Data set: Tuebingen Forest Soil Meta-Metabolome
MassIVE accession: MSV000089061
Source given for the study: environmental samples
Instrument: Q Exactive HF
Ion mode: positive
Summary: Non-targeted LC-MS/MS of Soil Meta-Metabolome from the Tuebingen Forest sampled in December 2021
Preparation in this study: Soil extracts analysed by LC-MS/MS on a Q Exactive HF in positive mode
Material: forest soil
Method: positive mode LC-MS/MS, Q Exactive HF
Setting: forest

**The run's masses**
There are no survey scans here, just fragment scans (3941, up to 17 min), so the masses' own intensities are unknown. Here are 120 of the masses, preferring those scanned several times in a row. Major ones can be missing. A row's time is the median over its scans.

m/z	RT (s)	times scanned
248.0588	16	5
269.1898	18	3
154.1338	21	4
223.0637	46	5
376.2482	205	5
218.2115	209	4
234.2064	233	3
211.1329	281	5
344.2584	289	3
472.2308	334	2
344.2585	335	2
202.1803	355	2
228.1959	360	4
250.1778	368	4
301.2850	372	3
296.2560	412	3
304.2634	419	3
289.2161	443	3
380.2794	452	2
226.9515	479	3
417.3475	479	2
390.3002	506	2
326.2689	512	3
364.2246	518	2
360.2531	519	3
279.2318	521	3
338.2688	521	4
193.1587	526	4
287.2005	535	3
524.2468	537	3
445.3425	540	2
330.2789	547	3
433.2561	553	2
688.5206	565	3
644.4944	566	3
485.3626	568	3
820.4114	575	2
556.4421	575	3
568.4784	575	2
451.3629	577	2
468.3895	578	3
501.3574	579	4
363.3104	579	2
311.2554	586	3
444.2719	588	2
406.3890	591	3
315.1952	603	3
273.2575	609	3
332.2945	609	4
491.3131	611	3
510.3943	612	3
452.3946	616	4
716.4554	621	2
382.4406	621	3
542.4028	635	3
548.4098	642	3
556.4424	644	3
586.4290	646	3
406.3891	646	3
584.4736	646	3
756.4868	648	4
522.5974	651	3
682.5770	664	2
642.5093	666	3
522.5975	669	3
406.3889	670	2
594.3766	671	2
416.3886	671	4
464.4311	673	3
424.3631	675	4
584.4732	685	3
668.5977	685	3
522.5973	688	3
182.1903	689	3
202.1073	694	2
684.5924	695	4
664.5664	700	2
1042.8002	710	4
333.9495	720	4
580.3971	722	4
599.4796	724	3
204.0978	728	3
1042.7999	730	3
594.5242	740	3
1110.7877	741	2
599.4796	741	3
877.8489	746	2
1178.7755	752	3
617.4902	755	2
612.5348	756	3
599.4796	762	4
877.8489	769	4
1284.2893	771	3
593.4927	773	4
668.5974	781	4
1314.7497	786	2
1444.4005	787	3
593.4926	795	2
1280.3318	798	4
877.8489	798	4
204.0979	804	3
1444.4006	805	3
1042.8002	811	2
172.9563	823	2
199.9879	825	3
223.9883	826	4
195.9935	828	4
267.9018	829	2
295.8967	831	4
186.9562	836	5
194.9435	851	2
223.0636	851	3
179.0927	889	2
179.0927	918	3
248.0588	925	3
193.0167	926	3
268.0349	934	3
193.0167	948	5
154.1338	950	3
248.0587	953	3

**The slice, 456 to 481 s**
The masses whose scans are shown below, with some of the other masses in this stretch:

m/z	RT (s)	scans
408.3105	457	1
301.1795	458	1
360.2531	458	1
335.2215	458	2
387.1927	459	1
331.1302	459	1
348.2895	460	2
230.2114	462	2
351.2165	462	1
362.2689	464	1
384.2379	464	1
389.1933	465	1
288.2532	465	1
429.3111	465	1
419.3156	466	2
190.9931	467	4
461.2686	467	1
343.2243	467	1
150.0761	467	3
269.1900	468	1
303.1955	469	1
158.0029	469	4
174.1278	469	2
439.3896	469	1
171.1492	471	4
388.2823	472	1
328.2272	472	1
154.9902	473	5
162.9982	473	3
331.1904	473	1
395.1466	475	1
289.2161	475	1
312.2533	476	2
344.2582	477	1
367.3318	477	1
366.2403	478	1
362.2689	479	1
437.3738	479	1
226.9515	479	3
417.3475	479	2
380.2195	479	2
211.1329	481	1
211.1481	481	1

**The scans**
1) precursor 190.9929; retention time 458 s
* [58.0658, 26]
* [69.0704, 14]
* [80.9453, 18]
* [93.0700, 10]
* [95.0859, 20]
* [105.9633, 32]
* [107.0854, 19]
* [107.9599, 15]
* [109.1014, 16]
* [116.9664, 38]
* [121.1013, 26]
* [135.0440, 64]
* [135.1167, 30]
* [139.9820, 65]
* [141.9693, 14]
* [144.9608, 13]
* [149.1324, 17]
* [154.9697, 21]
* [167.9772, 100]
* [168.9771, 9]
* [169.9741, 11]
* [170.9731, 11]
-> Likely inorganic or metal-containing ion.

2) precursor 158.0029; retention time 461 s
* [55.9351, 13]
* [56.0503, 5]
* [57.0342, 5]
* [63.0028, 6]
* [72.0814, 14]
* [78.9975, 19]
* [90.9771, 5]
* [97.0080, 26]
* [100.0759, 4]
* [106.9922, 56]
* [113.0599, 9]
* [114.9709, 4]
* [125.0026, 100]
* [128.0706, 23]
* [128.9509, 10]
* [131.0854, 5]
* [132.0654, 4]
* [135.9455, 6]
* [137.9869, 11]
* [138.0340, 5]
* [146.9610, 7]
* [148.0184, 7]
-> Not annotated.

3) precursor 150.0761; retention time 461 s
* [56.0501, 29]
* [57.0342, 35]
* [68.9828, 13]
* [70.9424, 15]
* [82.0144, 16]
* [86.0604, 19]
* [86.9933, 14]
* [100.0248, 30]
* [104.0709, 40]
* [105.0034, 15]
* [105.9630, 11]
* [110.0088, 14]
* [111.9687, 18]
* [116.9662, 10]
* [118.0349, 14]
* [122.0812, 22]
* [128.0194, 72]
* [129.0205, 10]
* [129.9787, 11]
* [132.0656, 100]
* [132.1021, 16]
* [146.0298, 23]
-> C5H12NO4+; most likely C5H11NO4 as [M+H]+. No structure assigned. Some main peaks are unassigned, so the spectrum may be mixed.

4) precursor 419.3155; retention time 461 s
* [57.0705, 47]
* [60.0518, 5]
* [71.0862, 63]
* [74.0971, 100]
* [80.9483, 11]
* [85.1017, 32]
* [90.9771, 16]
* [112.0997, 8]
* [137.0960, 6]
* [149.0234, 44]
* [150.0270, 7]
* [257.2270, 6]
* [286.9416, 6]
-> The ion is C26H43O4+.
Peaks:
257.2270: C19H29+
149.0234: C8H5O3+
137.0960: C9H13O+
85.1017: C6H13+
71.0862: C5H11+
57.0705: C4H9+

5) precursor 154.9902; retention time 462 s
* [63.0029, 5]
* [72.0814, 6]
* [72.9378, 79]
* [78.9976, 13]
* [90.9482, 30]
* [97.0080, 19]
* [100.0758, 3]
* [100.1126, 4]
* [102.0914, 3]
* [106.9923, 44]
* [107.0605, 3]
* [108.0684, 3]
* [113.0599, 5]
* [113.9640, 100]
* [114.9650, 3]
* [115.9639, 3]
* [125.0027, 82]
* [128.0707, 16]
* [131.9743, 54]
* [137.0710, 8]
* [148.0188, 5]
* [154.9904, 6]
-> Probably not a sample metabolite as such: iron adduct ion, FeC4H7N2O+.

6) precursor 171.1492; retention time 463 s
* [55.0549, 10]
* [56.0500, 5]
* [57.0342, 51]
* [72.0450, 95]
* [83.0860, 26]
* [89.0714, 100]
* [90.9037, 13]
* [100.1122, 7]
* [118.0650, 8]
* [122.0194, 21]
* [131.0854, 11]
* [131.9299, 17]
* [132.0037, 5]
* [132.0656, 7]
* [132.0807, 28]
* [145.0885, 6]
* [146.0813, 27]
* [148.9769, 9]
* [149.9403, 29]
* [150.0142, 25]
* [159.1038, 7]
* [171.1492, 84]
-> C9H19N2O+; most likely C9H18N2O as [M+H]+. No structure assigned.
Peaks:
171.1492: precursor
100.1122: C6H14N+
89.0714: C3H9N2O+
83.0860: C6H11+
72.0450: C3H6NO+
57.0342: C3H5O+
56.0500: C3H6N+
55.0549: C4H7+

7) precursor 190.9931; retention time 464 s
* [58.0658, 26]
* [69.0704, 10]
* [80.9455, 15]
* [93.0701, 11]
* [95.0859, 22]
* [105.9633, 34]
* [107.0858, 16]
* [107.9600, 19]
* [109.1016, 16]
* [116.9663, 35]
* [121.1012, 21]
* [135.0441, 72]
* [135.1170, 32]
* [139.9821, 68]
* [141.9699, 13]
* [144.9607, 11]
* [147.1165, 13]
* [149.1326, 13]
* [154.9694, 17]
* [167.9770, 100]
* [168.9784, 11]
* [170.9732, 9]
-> Likely inorganic or metal-containing ion.

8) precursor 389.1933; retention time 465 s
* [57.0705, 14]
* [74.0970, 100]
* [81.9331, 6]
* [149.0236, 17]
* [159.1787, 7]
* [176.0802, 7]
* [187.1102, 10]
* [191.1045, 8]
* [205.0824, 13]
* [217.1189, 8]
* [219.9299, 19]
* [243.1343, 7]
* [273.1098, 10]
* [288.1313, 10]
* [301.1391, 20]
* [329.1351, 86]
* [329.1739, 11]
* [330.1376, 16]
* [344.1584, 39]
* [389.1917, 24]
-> Best ion formula, uncertain: C20H30NaO6+. This ion alone may not settle the call.

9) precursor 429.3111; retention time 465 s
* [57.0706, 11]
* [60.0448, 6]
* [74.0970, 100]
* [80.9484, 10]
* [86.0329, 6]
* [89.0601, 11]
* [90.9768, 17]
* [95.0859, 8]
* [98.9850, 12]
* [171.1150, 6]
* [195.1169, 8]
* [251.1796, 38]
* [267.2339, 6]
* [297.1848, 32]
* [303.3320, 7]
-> Best ion formula, uncertain: C26H41N2O3+. This ion alone may not settle the call.
Peaks:
297.1848: C20H25O2+
251.1796: C19H23+
195.1169: C15H15+
95.0859: C7H11+
74.0970: C4H12N+
60.0448: C2H6NO+
57.0706: C4H9+

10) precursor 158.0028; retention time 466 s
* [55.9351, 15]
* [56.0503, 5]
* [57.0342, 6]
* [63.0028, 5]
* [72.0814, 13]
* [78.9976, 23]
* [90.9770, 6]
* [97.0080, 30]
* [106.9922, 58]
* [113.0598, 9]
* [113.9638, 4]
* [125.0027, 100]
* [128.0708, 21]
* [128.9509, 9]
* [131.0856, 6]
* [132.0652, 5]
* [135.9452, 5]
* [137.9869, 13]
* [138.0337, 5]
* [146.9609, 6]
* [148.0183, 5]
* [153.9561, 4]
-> No annotation.

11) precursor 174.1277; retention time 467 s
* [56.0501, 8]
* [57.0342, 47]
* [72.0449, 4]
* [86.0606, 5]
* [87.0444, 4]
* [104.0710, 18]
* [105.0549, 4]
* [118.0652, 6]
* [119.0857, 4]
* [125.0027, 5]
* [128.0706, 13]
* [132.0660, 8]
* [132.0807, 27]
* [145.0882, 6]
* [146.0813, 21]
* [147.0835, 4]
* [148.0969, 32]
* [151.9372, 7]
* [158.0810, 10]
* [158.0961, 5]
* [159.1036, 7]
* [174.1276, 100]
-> Best ion formula, uncertain: C12H16N+.

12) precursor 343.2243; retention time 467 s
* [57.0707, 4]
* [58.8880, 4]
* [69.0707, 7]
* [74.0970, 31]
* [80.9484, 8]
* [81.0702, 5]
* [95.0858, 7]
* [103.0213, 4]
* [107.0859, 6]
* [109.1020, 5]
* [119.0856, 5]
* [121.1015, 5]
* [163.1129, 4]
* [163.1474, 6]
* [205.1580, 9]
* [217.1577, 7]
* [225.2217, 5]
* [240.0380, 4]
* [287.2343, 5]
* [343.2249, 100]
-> C20H32NaO3+; most likely C20H32O3 as [M+Na]+. No structure assigned. This ion alone may not settle the call.
Peaks:
343.2249: precursor
287.2343: C18H32NaO+
225.2217: C15H29O+
205.1580: C14H21O+
163.1474: C12H19+
121.1015: C9H13+
119.0856: C9H11+
109.1020: C8H13+
107.0859: C8H11+
95.0858: C7H11+
81.0702: C6H9+
69.0707: C5H9+
57.0707: C4H9+

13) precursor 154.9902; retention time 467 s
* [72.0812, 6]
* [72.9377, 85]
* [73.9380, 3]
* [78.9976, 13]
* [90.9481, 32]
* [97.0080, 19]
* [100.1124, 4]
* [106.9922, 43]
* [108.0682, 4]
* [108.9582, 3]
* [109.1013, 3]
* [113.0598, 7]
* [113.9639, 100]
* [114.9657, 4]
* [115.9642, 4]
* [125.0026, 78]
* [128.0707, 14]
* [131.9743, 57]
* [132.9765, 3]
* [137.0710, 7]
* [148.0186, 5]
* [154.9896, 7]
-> Probably not a sample metabolite as such: iron adduct ion, FeC4H7N2O+.

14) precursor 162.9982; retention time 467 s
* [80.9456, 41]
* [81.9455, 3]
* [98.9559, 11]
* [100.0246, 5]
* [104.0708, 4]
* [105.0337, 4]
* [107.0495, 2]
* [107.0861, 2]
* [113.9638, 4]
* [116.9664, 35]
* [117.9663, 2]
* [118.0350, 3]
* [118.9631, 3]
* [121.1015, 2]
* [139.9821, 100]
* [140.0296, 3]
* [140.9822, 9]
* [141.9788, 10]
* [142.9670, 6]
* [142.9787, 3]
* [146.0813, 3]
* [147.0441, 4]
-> Likely inorganic or metal-containing ion.

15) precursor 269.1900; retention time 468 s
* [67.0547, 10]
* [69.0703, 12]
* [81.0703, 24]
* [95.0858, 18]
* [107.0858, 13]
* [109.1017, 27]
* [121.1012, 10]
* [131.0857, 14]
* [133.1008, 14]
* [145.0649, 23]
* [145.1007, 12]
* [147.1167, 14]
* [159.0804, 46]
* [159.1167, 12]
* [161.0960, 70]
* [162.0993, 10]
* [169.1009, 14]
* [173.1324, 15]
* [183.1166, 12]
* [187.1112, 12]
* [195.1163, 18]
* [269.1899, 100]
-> The ion is C19H25O+.
Peaks:
269.1899: precursor
195.1163: C15H15+
187.1112: C13H15O+
183.1166: C14H15+
173.1324: C13H17+
169.1009: C13H13+
161.0960: C11H13O+
159.1167: C12H15+
159.0804: C11H11O+
147.1167: C11H15+
145.1007: C11H13+
145.0649: C10H9O+
133.1008: C10H13+
131.0857: C10H11+
121.1012: C9H13+
109.1017: C8H13+
107.0858: C8H11+
95.0858: C7H11+
81.0703: C6H9+
69.0703: C5H9+
67.0547: C5H7+

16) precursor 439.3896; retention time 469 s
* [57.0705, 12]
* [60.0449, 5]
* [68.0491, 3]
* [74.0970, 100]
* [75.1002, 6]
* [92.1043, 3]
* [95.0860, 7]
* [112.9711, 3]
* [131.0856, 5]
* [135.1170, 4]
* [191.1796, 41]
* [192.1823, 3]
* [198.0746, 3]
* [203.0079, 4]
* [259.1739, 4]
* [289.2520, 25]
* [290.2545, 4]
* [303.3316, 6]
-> By mass alone: 131.0856 C10H11+, 95.0860 C7H11+.

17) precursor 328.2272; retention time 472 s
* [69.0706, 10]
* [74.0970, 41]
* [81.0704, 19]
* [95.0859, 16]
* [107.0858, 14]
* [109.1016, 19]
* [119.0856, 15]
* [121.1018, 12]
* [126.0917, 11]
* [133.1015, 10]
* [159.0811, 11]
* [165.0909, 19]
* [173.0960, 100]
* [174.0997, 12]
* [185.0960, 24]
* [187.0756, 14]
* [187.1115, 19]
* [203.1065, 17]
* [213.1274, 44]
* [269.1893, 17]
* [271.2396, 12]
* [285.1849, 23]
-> Best ion formula, uncertain: C21H30NO2+.
Peaks:
285.1849: C19H25O2+
213.1274: C15H17O+
203.1065: C13H15O2+
187.1115: C13H15O+
187.0756: C12H11O2+
185.0960: C13H13O+
173.0960: C12H13O+
165.0909: C10H13O2+
159.0811: C11H11O+
133.1015: C10H13+
121.1018: C9H13+
119.0856: C9H11+
109.1016: C8H13+
107.0858: C8H11+
95.0859: C7H11+
81.0704: C6H9+
69.0706: C5H9+

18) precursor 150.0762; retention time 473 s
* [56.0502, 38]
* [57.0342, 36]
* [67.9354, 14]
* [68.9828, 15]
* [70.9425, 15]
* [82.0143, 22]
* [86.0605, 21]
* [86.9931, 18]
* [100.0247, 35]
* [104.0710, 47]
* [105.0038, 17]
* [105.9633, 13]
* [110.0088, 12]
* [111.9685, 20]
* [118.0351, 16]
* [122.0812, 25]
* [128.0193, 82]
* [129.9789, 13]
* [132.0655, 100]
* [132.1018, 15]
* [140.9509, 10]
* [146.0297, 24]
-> C5H12NO4+; most likely C5H11NO4 as [M+H]+. No structure assigned. Some main peaks are unassigned, so the spectrum may be mixed.

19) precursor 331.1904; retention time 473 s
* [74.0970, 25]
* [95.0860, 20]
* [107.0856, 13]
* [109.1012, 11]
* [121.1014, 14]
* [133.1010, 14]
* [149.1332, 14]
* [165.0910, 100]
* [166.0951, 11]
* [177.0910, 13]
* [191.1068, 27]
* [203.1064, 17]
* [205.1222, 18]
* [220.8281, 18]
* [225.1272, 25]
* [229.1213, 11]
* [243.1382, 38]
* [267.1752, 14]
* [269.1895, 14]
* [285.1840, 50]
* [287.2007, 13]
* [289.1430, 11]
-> C20H27O4+; most likely C20H26O4 as [M+H]+. No structure assigned.
Peaks:
289.1430: C17H21O4+
287.2007: C19H27O2+
269.1895: C19H25O+
267.1752: C19H23O+
243.1382: C16H19O2+
225.1272: C16H17O+
205.1222: C13H17O2+
203.1064: C13H15O2+
191.1068: C12H15O2+
177.0910: C11H13O2+
165.0910: C10H13O2+
149.1332: C11H17+
133.1010: C10H13+
121.1014: C9H13+
109.1012: C8H13+
107.0856: C8H11+
95.0860: C7H11+

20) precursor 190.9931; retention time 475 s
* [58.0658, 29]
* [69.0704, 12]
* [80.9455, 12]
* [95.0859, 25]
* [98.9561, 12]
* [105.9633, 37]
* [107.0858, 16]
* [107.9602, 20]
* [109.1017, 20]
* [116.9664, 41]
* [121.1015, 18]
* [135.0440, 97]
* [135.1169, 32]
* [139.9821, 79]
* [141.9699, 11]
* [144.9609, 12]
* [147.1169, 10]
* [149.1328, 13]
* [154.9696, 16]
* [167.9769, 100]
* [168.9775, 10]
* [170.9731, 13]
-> Likely inorganic or metal-containing ion.

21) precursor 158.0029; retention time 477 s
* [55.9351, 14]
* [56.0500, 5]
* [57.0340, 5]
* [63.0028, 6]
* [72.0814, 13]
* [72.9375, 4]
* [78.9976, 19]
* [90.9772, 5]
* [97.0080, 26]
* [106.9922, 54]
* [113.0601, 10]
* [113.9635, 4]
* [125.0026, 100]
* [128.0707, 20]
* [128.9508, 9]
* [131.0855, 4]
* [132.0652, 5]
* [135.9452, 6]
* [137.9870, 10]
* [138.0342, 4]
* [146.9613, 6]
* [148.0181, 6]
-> No confident match or formula.

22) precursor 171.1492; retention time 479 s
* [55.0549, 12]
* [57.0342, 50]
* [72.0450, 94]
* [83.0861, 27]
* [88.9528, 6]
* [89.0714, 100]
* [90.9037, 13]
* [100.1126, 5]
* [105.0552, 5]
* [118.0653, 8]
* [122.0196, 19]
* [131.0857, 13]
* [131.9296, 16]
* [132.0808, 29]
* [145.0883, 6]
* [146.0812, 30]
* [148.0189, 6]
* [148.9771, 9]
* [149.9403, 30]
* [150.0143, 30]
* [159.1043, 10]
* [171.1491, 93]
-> C9H19N2O+; most likely C9H18N2O as [M+H]+. No structure assigned.
Peaks:
171.1491: precursor
100.1126: C6H14N+
89.0714: C3H9N2O+
83.0861: C6H11+
72.0450: C3H6NO+
57.0342: C3H5O+
55.0549: C4H7+

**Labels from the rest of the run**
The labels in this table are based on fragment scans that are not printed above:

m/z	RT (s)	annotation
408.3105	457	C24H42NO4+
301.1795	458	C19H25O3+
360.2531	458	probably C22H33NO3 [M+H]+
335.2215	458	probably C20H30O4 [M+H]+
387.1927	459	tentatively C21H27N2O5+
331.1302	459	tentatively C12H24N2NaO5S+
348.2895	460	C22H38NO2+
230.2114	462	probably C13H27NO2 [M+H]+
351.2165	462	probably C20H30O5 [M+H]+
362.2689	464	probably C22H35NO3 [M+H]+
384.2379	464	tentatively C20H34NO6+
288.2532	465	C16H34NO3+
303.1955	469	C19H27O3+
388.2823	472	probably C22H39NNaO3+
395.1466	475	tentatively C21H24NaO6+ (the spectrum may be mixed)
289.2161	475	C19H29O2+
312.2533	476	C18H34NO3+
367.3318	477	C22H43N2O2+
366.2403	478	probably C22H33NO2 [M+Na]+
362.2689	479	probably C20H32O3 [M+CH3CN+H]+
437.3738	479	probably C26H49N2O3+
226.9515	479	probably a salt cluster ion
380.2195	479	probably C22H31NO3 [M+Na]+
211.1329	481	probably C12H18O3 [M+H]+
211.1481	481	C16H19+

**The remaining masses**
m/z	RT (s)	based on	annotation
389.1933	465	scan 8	tentatively C20H30NaO6+
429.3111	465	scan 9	tentatively C26H41N2O3+
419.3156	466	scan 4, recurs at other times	C26H43O4+ (perhaps background, or a peak's tail)
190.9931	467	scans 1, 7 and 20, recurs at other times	probably an inorganic or metal-containing ion (perhaps background, or a peak's tail)
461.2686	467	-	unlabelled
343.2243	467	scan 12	probably C20H32O3 [M+Na]+
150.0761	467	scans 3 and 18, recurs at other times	probably C5H11NO4 [M+H]+ (the spectrum may be mixed) (perhaps background, or a peak's tail)
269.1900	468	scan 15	C19H25O+
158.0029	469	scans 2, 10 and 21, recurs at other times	unlabelled (perhaps background, or a peak's tail)
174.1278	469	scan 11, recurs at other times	tentatively C12H16N+ (perhaps background, or a peak's tail)
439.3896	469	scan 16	unlabelled
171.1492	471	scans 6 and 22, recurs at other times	probably C9H18N2O [M+H]+ (perhaps background, or a peak's tail)
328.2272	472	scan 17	tentatively C21H30NO2+
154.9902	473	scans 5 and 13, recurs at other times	probably an iron adduct ion (perhaps background, or a peak's tail)
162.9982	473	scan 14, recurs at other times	probably an inorganic or metal-containing ion (perhaps background, or a peak's tail)
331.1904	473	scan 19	probably C20H26O4 [M+H]+
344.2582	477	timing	probably [M+H]+ of the molecule that gives 366.2403 (C22H33NO2)
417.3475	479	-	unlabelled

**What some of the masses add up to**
- At 478 s, 2 masses probably come from one molecule, C22H33NO2: 366.2403 [M+Na]+ and 344.2582 [M+H]+.